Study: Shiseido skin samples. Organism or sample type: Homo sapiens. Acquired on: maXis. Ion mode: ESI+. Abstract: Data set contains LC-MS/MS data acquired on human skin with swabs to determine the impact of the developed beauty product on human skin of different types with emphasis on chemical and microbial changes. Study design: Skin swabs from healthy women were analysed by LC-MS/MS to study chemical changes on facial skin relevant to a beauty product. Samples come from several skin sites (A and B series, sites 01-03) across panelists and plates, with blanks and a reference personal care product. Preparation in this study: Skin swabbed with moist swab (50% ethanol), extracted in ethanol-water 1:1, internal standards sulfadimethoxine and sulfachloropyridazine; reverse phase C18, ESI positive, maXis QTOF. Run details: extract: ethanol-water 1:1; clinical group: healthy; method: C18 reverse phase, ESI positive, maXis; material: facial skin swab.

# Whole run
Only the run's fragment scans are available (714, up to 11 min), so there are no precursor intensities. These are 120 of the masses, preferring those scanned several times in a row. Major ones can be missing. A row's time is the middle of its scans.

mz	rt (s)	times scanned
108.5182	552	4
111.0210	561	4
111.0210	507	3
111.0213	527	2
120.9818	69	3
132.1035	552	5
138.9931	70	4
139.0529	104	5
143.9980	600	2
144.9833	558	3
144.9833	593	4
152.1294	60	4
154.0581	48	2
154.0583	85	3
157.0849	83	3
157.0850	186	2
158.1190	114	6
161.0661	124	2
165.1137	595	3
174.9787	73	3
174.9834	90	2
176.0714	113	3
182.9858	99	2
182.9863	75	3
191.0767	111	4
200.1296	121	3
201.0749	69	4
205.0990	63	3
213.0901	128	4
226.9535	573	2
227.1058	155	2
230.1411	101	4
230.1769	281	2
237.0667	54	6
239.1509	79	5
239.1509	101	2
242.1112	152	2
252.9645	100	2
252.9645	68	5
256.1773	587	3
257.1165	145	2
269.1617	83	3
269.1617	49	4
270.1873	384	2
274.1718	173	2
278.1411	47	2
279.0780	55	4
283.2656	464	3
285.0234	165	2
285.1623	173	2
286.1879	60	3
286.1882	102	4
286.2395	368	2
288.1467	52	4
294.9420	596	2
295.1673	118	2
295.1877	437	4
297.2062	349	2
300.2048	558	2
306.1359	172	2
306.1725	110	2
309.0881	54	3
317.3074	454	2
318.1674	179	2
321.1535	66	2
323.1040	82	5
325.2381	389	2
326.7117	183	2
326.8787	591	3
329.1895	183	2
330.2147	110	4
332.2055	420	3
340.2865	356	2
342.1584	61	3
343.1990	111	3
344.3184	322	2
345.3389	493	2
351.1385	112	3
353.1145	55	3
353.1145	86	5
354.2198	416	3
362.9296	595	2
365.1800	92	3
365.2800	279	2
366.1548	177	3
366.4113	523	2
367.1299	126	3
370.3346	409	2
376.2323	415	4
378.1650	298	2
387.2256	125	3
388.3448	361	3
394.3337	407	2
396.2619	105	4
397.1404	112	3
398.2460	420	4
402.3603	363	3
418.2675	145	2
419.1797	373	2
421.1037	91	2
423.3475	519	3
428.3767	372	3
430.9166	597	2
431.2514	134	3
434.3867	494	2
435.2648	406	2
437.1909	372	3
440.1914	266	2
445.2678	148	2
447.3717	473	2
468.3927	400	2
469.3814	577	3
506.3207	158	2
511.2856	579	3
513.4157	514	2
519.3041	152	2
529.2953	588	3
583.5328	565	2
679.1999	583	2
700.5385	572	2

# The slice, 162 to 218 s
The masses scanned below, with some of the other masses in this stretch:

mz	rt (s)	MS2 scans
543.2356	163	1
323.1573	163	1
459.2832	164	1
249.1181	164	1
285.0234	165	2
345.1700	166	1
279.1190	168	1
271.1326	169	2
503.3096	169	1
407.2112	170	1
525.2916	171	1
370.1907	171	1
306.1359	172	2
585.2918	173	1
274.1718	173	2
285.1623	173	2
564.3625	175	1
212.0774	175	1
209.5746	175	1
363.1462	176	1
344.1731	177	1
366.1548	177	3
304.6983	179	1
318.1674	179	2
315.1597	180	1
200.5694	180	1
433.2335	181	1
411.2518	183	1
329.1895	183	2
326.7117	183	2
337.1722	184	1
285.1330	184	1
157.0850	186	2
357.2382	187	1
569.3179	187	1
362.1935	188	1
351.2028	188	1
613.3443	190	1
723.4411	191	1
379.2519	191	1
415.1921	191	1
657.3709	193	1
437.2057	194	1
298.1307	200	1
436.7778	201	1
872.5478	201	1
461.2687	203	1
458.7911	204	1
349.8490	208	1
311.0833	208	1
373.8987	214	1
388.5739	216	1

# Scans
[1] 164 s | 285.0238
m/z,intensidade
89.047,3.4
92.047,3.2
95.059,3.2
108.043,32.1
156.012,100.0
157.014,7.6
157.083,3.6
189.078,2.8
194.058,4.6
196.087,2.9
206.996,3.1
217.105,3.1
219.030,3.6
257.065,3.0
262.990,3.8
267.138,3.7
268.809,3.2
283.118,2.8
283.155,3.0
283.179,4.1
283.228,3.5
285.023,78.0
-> Likely Sulfachloropyridazine, Nc1ccc(S(=O)(=O)Nc2ccc(Cl)nn2)cc1 (C10H9ClN4O2S, [M+H]+). Estimated probability 0.76. Class: Benzene and substituted derivatives.
Fragment ions: m/z 108.043 C6H6NO+ (loss of C4H4ClN3OS); m/z 156.012 C6H6NO2S+ (loss of C4H4ClN3); m/z 285.023 C10H10ClN4O2S+ (precursor)
Structure candidates for C10H9ClN4O2S [M+H]+, most likely first: 0.76 Sulfachloropyridazine, Nc1ccc(S(=O)(=O)Nc2ccc(Cl)nn2)cc1; 0.11 Sulfaclozine, Nc1ccc(S(=O)(=O)Nc2cncc(Cl)n2)cc1; 0.13 something else

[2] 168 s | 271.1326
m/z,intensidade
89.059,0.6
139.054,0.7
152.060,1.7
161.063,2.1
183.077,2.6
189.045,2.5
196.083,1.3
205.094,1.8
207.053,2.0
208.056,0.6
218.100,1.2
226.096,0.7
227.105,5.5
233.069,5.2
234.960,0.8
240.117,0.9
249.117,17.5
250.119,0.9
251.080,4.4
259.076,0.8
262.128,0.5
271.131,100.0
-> Likely calcium adduct ion: CaC9H24N2O3Na+. Estimated probability 0.55.

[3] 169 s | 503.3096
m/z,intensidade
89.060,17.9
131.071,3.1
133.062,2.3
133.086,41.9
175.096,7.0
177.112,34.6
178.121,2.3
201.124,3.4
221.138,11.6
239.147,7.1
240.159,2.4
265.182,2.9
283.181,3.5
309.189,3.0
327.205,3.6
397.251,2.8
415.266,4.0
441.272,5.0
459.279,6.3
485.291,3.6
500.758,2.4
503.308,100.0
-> undecaethylene glycol, OCCOCCOCCOCCOCCOCCOCCOCCOCCOCCOCCO; C22H46O12, [M+H]+. No standard was run. Estimated probability 0.90. Class: Organooxygen compounds.
Fragment ions: m/z 89.060 C4H9O2+; m/z 131.071 C6H11O3+; m/z 133.086 C6H13O3+; m/z 175.096 C8H15O4+; m/z 177.112 C8H17O4+; m/z 221.138 C10H21O5+; m/z 239.147 C10H23O6+; m/z 265.182 C16H25O3+; m/z 309.189 C14H29O7+ (loss of C8H18O5); m/z 327.205 C14H31O8+ (loss of C8H16O4); m/z 441.272 C20H41O10+ (loss of C2H6O2); m/z 459.279 C20H43O11+ (loss of C2H4O); m/z 485.291 C22H45O11+ (loss of H2O); m/z 503.308 C22H47O12+ (precursor)
Structure candidates for C22H46O12 [M+H]+, most likely first: 0.90 undecaethylene glycol, OCCOCCOCCOCCOCCOCCOCCOCCOCCOCCOCCO; 0.10 something else

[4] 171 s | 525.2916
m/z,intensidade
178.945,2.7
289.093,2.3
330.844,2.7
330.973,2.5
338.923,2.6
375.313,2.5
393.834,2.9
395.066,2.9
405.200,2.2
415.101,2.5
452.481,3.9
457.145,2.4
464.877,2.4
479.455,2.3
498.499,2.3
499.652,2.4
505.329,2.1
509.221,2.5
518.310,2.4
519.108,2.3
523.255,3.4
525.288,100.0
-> Comes out with scan 3, and the two masses fit one molecule, C22H46O12, as [M+H]+ there and [M+Na]+ here. That would make the ion C22H46NaO12+.

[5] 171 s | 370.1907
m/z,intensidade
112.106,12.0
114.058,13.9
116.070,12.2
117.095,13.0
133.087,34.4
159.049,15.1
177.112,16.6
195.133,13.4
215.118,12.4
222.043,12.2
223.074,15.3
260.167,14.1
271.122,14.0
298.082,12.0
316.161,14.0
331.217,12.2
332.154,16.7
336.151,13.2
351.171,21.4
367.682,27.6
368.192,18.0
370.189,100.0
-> Neutral losses: 3 H2O to 316.161. Fragments with one fitting formula: 116.070 C5H10NO2+.

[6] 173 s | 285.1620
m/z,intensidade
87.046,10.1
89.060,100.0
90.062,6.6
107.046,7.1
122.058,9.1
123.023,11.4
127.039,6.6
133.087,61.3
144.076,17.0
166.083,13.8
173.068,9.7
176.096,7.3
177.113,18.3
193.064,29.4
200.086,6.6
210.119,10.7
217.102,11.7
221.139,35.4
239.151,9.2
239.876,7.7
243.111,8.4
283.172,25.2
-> Ion C17H21N2O2+, likely [M+H]+ of C17H20N2O2; structure open. A better scan would help confirm this. Estimated probability 0.71.
Fragment ions: m/z 87.046 C4H7O2+ (loss of C13H14N2); m/z 193.064 C14H9O+; m/z 243.111 C14H15N2O2+ (loss of C3H6)

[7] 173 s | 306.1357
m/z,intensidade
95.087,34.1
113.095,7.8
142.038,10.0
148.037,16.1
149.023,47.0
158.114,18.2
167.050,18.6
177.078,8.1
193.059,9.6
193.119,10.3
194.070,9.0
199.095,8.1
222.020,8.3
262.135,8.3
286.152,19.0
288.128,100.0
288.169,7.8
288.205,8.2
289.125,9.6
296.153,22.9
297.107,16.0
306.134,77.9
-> Fragments with one fitting formula: 95.087 C7H11+.

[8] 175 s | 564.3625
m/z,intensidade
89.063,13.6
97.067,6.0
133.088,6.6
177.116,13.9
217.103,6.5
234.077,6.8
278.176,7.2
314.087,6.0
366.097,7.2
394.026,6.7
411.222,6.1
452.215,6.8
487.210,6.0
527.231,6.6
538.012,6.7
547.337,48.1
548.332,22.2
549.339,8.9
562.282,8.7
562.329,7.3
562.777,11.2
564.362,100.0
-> The ion is C24H54NO13+. A better scan would help confirm this.

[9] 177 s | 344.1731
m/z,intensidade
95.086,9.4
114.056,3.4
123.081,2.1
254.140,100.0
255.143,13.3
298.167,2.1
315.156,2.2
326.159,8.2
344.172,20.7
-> Formula candidates: C16H26NO7+ 0.74. Top candidate: [M+H]+ of C16H25NO7. Assuming C16H26NO7+: assigned product ions: 326.159 C16H24NO6+, 254.140 C13H20NO4+, 95.086 C7H11+.

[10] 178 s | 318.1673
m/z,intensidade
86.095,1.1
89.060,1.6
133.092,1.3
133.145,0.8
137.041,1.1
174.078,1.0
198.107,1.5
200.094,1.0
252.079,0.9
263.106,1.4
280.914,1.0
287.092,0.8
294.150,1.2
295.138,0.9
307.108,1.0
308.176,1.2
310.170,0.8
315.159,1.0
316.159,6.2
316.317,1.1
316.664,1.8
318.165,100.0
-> Tentative composition C16H25NNaO4+. Another ion of the same compound would help confirm this.

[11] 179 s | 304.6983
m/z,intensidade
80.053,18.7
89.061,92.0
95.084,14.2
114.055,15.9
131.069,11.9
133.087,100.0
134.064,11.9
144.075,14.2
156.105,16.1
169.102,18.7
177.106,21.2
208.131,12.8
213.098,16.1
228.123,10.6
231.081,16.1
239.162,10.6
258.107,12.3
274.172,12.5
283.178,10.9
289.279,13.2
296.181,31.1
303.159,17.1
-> Fragments with one fitting formula: 89.061 C4H9O2+. Often a marker: 89.061 (polyethylene glycol unit); isomers are possible.

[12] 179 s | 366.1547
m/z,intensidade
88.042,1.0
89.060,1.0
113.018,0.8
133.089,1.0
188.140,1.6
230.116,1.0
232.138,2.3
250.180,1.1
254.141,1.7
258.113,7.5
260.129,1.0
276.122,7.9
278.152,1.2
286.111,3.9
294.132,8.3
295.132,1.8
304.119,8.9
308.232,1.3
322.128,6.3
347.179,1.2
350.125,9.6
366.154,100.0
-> Formula candidates: C18H24NO7+ 0.52. Assuming C18H24NO7+: peaks explained: 350.125 C17H20NO7+, 322.128 C16H20NO6+, 304.119 C16H18NO5+, 294.132 C15H20NO5+, 286.111 C16H16NO4+, 276.122 C15H18NO4+, 260.129 C15H18NO3+, 258.113 C15H16NO3+, 254.141 C13H20NO4+, 250.180 C15H24NO2+, 89.060 C4H9O2+.

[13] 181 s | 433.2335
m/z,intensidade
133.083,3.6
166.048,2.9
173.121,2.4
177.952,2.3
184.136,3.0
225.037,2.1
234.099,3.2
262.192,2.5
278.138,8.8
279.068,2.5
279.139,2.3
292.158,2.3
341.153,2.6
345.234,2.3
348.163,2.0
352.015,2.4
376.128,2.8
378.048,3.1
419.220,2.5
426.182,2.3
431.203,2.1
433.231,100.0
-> The ion is C21H34N2NaO6+. Another ion of the same compound would help confirm this.

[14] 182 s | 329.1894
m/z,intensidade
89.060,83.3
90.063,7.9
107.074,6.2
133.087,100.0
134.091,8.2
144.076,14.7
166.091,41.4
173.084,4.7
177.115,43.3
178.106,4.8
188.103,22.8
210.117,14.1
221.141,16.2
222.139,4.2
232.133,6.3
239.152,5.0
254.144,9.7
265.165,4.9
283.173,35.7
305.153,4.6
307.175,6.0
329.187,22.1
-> Tentative composition C19H25N2O3+. A better scan would help confirm this. Estimated probability 0.66.
Fragment ions: m/z 232.133 C14H18NO2+ (loss of C5H7NO); m/z 329.187 C19H25N2O3+ (precursor)

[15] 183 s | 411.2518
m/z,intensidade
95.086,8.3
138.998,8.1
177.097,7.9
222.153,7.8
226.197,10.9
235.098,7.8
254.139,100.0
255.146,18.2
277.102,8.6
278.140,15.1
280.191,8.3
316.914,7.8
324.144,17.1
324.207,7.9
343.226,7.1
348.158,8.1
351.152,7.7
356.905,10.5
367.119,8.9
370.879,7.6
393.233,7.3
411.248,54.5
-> Ion C21H35N2O6+, likely [M+H]+ of C21H34N2O6; structure open. Estimated probability 0.87. Class: Carboxylic acids and derivatives. A better scan would help confirm this.
Fragment ions: m/z 95.086 C7H11+; m/z 235.098 C13H15O4+ (loss of C8H20N2O2); m/z 254.139 C13H20NO4+ (loss of C8H15NO2); m/z 278.140 C15H20NO4+ (loss of C6H15NO2); m/z 280.191 C16H26NO3+ (loss of C5H9NO3); m/z 324.144 C16H22NO6+ (loss of C5H13N); m/z 343.226 C17H31N2O5+ (loss of C4H4O); m/z 411.248 C21H35N2O6+ (precursor)
Structure candidates for C21H34N2O6 [M+H]+, most likely first: 0.12 O=C(CCCC(=O)NCC1CCC(C(=O)O)CC1)NCC1CCC(C(=O)O)CC1 (in silico); 0.88 something else

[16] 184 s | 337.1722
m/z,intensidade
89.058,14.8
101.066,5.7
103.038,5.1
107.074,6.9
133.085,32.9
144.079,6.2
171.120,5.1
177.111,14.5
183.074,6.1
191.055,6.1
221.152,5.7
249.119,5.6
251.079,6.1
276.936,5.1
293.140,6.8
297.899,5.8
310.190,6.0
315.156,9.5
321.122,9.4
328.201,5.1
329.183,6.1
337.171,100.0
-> Fragments with one fitting formula: 103.038 C4H7O3+.

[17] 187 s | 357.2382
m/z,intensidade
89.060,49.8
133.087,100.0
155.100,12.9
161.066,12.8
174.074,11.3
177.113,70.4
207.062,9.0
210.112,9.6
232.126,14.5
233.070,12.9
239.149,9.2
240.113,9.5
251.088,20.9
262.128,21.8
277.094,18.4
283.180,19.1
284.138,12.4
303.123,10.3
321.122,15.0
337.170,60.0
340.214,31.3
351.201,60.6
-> Neutral losses: NH3 to 340.214. Fragments with one fitting formula: 89.060 C4H9O2+. Often a marker: 89.060 (polyethylene glycol unit); isomers are possible.

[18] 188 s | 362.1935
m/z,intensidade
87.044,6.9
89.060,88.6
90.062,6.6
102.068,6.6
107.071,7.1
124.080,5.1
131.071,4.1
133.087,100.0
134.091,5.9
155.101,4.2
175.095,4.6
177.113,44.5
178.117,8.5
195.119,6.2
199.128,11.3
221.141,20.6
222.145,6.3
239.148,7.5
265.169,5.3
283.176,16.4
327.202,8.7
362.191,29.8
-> Fragments with one fitting formula: 89.060 C4H9O2+, 87.044 C4H7O2+. Often a marker: 89.060 (polyethylene glycol unit); isomers are possible.

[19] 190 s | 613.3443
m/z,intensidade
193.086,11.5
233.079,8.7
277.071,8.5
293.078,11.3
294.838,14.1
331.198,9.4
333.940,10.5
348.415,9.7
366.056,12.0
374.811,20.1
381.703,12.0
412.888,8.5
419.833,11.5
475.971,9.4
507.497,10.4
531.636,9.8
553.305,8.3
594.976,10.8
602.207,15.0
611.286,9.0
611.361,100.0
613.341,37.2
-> Tentative composition C26H54NaO14+. Another ion of the same compound would help confirm this. Some main peaks are unassigned, so the spectrum may be mixed.

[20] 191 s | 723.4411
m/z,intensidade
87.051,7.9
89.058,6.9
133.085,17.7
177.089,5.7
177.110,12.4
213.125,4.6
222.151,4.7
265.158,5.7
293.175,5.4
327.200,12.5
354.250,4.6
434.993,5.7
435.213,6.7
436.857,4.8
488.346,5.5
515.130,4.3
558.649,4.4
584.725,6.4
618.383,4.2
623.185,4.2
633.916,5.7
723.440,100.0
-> Likely HO-PEG16-OH, OCCOCCOCCOCCOCCOCCOCCOCCOCCOCCOCCOCCOCCOCCOCCOCCO (C32H66O17, [M+H]+).

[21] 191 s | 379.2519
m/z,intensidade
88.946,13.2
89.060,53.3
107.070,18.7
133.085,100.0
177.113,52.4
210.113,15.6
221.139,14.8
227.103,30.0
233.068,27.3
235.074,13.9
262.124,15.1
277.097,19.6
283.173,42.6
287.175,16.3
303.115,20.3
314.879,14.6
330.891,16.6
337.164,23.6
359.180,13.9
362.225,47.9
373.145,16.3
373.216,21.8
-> Neutral losses: NH3 to 362.225. Fragments with one fitting formula: 89.060 C4H9O2+. Often a marker: 89.060 (polyethylene glycol unit); isomers are possible.

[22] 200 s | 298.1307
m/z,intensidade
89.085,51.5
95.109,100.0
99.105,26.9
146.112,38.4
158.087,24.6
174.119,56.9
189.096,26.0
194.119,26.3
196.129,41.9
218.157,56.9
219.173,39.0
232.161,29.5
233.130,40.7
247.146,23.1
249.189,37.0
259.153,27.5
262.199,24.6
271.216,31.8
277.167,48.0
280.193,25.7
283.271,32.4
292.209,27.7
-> Tentative composition C14H20NO6+. A better scan would help confirm this. Some main peaks are unassigned, so the spectrum may be mixed.

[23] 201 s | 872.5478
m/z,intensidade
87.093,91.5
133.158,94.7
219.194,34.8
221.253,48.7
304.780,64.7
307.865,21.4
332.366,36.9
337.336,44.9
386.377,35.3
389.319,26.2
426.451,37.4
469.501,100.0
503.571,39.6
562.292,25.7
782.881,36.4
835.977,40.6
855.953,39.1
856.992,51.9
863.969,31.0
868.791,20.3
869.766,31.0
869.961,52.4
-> Tentative composition C38H82NO20+. A better scan would help confirm this.

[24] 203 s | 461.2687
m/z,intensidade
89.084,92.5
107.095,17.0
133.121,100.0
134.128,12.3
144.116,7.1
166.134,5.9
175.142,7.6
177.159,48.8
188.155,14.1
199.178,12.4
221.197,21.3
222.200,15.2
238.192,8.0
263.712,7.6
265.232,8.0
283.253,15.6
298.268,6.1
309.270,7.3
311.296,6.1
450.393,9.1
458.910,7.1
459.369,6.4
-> Fragments with one fitting formula: 134.128 C5H16N3O+, 133.121 C7H17O2+.

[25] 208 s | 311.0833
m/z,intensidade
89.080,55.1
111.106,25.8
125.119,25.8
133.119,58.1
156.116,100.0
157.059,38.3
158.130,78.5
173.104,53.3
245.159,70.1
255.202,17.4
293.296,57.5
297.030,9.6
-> The ion is C12H15N4O4S+. A better scan would help confirm this.

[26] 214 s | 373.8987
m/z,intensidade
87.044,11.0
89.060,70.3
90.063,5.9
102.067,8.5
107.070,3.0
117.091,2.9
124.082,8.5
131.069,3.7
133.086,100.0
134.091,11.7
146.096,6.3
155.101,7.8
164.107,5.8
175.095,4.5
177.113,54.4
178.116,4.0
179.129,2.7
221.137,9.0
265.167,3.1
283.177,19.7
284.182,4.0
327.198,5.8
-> Fragments with one fitting formula: 89.060 C4H9O2+, 87.044 C4H7O2+. Often a marker: 89.060 (polyethylene glycol unit); isomers are possible.

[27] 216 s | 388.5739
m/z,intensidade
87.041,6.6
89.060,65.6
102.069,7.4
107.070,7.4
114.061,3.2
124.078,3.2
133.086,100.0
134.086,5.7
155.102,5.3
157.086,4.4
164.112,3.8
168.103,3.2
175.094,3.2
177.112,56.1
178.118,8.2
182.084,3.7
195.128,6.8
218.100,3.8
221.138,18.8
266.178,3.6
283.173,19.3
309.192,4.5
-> Fragments with one fitting formula: 107.070 C4H11O3+, 89.060 C4H9O2+. Often a marker: 89.060 (polyethylene glycol unit); isomers are possible.

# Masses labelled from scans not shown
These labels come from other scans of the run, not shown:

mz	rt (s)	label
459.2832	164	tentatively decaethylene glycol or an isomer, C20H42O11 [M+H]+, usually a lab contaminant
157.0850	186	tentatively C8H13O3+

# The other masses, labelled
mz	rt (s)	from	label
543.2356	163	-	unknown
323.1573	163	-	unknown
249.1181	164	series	likely an ethoxylated polymer, in a series 44.026 Da apart in neutral mass
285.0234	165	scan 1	likely Sulfachloropyridazine, C10H9ClN4O2S [M+H]+, often an added standard
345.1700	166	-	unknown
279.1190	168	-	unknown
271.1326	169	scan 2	probably a calcium adduct ion, in a PEG-type series, so probably a contaminant
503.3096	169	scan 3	undecaethylene glycol, C22H46O12 [M+H]+, usually a lab contaminant
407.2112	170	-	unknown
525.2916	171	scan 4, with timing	probably [M+Na]+ of the molecule that gives 503.3096 (undecaethylene glycol), usually a lab contaminant
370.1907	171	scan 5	unknown
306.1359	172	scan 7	unknown
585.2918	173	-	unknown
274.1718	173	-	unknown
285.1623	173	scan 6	probably C17H20N2O2 [M+H]+
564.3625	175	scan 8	probably C24H54NO13+
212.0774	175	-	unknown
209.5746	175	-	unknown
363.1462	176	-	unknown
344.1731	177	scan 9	unknown
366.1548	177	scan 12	unknown
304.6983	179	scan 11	unknown
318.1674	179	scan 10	tentatively C16H25NNaO4+
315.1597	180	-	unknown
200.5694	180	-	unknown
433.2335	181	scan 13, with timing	probably [M+Na]+ of the molecule that gives 411.2518 (C21H34N2O6)
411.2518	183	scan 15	probably C21H34N2O6 [M+H]+
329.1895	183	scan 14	tentatively C19H25N2O3+
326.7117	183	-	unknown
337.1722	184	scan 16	unknown
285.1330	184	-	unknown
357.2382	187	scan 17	unknown
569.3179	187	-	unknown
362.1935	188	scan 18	unknown
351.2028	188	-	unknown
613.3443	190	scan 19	tentatively C26H54NaO14+ (the spectrum may be mixed)
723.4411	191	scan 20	likely HO-PEG16-OH, C32H66O17 [M+H]+, usually a lab contaminant
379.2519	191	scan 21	unknown
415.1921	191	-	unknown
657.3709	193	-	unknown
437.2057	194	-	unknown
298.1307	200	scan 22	tentatively C14H20NO6+ (the spectrum may be mixed)
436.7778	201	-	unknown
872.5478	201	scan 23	tentatively C38H82NO20+
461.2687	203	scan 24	unknown
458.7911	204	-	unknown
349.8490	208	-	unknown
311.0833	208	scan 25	probably C12H15N4O4S+
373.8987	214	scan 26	unknown
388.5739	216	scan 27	unknown

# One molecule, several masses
- At 169 s, 2 masses probably come from one molecule, undecaethylene glycol (C22H46O12), usually a lab contaminant: 503.3096 [M+H]+ and 525.2916 [M+Na]+.
- At 183 s, 2 masses probably come from one molecule, C21H34N2O6: 411.2518 [M+H]+ and 433.2335 [M+Na]+.